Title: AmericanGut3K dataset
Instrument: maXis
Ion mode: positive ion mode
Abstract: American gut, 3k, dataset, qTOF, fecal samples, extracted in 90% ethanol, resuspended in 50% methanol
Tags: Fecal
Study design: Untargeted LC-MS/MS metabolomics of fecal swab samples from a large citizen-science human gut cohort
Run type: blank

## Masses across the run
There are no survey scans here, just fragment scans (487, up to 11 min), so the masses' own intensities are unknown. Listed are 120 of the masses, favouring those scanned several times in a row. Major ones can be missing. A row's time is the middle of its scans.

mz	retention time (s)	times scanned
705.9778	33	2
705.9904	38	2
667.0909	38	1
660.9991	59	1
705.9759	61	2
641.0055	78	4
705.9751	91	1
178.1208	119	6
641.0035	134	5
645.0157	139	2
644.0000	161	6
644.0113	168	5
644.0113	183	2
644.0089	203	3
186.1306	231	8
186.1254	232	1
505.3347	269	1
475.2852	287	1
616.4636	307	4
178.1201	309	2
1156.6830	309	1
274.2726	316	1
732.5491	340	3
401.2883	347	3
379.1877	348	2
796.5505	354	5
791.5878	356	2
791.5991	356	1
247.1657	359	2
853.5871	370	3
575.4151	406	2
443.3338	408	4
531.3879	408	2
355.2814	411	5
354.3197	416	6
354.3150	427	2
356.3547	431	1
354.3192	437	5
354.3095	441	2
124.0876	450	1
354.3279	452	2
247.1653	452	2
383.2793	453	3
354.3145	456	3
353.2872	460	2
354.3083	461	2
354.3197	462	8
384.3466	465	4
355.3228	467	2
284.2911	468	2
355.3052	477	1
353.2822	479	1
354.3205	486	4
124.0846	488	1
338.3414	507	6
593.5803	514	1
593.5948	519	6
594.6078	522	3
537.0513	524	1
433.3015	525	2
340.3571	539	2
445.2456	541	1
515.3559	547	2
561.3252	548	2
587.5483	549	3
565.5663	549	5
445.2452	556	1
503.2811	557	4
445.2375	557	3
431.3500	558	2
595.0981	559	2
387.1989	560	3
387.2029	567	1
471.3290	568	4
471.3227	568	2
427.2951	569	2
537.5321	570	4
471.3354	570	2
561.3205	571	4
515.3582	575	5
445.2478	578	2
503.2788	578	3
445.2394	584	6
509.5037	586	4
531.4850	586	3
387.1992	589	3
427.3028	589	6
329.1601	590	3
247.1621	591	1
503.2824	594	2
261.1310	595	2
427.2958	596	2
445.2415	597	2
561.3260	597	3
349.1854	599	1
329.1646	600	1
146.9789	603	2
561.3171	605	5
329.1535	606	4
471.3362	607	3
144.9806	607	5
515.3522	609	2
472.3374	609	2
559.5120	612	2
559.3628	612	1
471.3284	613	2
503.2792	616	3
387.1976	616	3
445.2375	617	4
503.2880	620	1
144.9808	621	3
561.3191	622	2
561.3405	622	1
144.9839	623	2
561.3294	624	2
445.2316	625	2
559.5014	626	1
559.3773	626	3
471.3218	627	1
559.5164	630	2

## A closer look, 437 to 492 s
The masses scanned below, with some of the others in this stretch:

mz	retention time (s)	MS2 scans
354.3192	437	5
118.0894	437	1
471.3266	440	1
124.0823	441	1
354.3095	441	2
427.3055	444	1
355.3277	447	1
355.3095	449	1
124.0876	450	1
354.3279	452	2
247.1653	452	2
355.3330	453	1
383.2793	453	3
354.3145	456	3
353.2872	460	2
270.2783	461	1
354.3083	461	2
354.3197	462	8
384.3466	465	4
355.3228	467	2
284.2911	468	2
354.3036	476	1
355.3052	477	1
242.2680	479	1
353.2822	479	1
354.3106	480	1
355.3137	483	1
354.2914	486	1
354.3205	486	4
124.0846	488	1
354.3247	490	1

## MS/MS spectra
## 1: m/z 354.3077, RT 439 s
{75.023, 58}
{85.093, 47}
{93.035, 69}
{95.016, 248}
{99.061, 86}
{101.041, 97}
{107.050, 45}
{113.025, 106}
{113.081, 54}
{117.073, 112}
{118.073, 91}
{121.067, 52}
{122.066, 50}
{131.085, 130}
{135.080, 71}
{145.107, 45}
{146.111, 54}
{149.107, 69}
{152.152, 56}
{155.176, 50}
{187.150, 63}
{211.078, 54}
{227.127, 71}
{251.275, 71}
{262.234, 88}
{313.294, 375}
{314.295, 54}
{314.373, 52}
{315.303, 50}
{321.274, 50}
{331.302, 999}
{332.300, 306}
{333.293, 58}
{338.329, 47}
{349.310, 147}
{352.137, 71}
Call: Fragments with one fitting formula: 149.107 C9H13N2+, 131.085 C10H11+, 113.081 C4H9N4+.

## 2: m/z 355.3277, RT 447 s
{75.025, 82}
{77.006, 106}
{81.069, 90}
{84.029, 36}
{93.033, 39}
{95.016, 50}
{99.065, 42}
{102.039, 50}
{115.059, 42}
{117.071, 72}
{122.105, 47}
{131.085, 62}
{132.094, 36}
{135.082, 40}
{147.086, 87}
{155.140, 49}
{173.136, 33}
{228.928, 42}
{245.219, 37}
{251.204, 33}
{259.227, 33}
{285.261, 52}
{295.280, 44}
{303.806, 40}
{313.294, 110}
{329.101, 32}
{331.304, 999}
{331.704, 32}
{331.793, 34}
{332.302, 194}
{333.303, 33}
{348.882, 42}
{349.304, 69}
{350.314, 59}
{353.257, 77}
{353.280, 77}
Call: Fragments with one fitting formula: 131.085 C10H11+, 81.069 C6H9+.

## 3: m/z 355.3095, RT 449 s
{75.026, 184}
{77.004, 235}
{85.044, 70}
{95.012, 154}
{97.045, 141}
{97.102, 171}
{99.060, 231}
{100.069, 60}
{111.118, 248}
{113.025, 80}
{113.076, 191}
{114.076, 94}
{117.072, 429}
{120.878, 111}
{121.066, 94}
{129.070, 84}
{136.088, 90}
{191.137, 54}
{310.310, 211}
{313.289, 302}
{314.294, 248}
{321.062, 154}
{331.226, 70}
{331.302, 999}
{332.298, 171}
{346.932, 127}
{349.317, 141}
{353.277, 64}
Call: Fragments with one fitting formula: 129.070 C10H9+, 111.118 C8H15+, 97.102 C7H13+, 95.012 C5H3O2+.

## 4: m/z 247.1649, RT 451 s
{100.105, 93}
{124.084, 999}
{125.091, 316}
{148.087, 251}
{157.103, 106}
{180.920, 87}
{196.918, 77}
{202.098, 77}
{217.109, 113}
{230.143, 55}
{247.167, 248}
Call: Tentative composition C12H19N6+. This scan alone may not settle the call. Much of the strong signal is not assigned to this ion.

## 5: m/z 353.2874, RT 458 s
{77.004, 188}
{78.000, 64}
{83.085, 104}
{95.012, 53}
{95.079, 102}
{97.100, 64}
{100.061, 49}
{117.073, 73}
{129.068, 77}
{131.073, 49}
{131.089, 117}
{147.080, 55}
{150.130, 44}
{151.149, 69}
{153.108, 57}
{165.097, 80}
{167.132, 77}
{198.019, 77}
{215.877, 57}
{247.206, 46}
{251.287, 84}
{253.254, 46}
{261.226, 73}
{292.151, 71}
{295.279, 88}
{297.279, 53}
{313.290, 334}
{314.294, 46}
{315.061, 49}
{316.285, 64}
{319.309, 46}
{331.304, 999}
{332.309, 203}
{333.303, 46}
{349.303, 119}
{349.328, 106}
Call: Fragments with one fitting formula: 95.012 C5H3O2+, 83.085 C6H11+.

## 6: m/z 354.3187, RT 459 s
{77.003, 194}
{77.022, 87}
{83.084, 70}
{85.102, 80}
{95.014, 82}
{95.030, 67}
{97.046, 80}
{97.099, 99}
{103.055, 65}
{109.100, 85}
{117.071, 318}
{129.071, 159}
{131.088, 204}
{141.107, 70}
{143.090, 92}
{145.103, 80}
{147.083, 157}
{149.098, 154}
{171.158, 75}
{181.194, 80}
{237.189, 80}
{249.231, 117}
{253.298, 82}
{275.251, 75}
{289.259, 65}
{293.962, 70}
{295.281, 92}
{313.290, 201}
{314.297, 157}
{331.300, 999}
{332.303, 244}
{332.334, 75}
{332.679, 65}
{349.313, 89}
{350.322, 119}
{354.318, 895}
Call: Fragments with one fitting formula: 103.055 C8H7+, 95.014 C5H3O2+.

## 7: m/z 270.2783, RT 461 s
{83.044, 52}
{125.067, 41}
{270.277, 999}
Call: The ion is C17H36NO+. This scan alone may not settle the call.

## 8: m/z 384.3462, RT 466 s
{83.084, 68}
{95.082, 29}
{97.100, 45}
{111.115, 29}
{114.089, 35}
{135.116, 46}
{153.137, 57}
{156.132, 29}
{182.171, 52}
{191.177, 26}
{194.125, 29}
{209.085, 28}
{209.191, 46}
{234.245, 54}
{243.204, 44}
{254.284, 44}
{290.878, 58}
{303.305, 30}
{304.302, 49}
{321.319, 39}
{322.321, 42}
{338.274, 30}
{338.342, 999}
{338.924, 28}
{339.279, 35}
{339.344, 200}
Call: C23H46NO3+; most likely C23H45NO3 as [M+H]+. No structure assigned.
Chance of each structure for C23H45NO3 [M+H]+:
  2-amino-8-oxotricosanoic acid, CCCCCCCCCCCCCCCC(=O)CCCCCC(N)C(=O)O, p=18%
  not listed, p=82%
Peaks:
  83.084: C6H11+
  135.116: C10H15+
  254.284: C17H36N+
  338.342: C22H44NO+ (CH2O2 lost)

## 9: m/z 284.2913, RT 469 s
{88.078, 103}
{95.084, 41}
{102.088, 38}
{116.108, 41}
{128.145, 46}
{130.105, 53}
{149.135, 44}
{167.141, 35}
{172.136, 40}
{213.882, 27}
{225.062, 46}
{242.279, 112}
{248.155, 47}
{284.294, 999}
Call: Precursor loses C2H2O to 242.279.

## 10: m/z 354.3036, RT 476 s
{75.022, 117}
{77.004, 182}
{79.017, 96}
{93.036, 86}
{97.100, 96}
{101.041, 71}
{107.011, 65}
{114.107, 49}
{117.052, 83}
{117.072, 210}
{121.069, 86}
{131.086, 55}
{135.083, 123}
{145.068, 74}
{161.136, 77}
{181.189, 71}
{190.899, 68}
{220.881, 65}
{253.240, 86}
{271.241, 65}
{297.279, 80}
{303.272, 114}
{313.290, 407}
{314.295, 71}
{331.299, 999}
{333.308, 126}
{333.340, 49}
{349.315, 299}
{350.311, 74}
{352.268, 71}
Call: Fragments with one fitting formula: 131.086 C10H11+, 97.100 C7H13+.

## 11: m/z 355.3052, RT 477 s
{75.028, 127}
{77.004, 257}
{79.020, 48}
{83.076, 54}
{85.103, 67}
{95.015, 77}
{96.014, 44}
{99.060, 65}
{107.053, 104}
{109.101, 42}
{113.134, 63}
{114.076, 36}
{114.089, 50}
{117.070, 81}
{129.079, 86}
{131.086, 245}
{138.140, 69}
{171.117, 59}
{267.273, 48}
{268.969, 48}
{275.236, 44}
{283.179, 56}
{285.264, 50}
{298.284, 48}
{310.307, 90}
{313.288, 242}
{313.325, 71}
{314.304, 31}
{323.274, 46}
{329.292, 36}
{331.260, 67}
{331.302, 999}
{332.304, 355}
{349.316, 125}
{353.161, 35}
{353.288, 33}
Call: Fragments with one fitting formula: 117.070 C9H9+.

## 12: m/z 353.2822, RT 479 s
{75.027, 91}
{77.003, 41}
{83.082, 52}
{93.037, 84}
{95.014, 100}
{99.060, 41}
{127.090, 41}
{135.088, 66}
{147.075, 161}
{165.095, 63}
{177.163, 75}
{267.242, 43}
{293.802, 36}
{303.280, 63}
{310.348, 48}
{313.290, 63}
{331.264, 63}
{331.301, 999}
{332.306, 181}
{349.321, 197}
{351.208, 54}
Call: Fragments with one fitting formula: 147.075 C5H11N2O3+, 95.014 C5H3O2+.

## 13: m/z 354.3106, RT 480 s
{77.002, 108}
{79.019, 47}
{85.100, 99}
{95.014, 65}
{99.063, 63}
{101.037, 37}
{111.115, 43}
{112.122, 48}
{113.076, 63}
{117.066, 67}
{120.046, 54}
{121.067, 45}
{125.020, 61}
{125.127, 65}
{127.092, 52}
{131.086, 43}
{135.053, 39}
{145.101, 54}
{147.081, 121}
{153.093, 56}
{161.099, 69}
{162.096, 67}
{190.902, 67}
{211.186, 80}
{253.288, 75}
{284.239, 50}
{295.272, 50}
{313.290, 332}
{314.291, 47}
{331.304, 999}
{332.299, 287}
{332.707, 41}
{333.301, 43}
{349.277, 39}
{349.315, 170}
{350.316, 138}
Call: Fragments with one fitting formula: 145.101 C11H13+, 85.100 C6H13+.

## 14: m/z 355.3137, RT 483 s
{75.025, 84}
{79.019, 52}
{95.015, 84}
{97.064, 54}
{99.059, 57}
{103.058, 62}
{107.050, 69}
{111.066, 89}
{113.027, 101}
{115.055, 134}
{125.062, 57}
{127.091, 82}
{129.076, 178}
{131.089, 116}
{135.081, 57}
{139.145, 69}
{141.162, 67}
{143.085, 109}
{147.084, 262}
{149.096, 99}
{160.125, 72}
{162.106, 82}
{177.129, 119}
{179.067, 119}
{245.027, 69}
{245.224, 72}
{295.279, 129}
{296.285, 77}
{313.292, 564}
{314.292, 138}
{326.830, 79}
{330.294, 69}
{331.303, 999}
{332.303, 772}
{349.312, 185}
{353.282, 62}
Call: Fragments with one fitting formula: 143.085 C11H11+, 135.081 C9H11O+, 111.066 C4H7N4+, 107.050 C7H7O+.

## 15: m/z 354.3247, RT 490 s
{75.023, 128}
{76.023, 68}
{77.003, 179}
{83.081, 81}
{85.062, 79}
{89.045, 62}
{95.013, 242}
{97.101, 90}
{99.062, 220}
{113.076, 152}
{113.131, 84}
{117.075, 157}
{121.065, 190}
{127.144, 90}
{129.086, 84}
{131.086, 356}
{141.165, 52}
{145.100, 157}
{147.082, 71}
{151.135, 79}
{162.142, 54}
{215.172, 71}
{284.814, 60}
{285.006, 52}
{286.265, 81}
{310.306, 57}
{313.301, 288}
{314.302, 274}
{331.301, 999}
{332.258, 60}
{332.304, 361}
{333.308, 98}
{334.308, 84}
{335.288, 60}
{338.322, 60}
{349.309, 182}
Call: Fragments with one fitting formula: 145.100 C11H13+, 131.086 C10H11+, 121.065 C8H9O+, 113.131 C8H17+, 97.101 C7H13+, 95.013 C5H3O2+.

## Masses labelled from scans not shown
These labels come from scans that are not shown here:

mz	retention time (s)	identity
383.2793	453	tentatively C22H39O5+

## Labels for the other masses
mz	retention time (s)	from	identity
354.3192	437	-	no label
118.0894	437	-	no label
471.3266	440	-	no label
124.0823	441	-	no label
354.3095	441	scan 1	no label
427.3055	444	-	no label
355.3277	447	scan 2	no label
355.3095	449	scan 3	no label
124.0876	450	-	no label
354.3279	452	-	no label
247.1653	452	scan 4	tentatively C12H19N6+ (the spectrum may be mixed)
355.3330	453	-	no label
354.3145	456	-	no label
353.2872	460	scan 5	no label
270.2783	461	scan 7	probably C17H36NO+
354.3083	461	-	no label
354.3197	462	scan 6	no label
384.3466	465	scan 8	probably C23H45NO3 [M+H]+
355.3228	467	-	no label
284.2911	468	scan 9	no label
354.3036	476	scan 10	no label
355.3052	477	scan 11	no label
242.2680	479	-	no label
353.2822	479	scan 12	no label
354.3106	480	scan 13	no label
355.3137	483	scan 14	no label
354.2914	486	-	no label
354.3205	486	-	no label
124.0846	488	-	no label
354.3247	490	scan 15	no label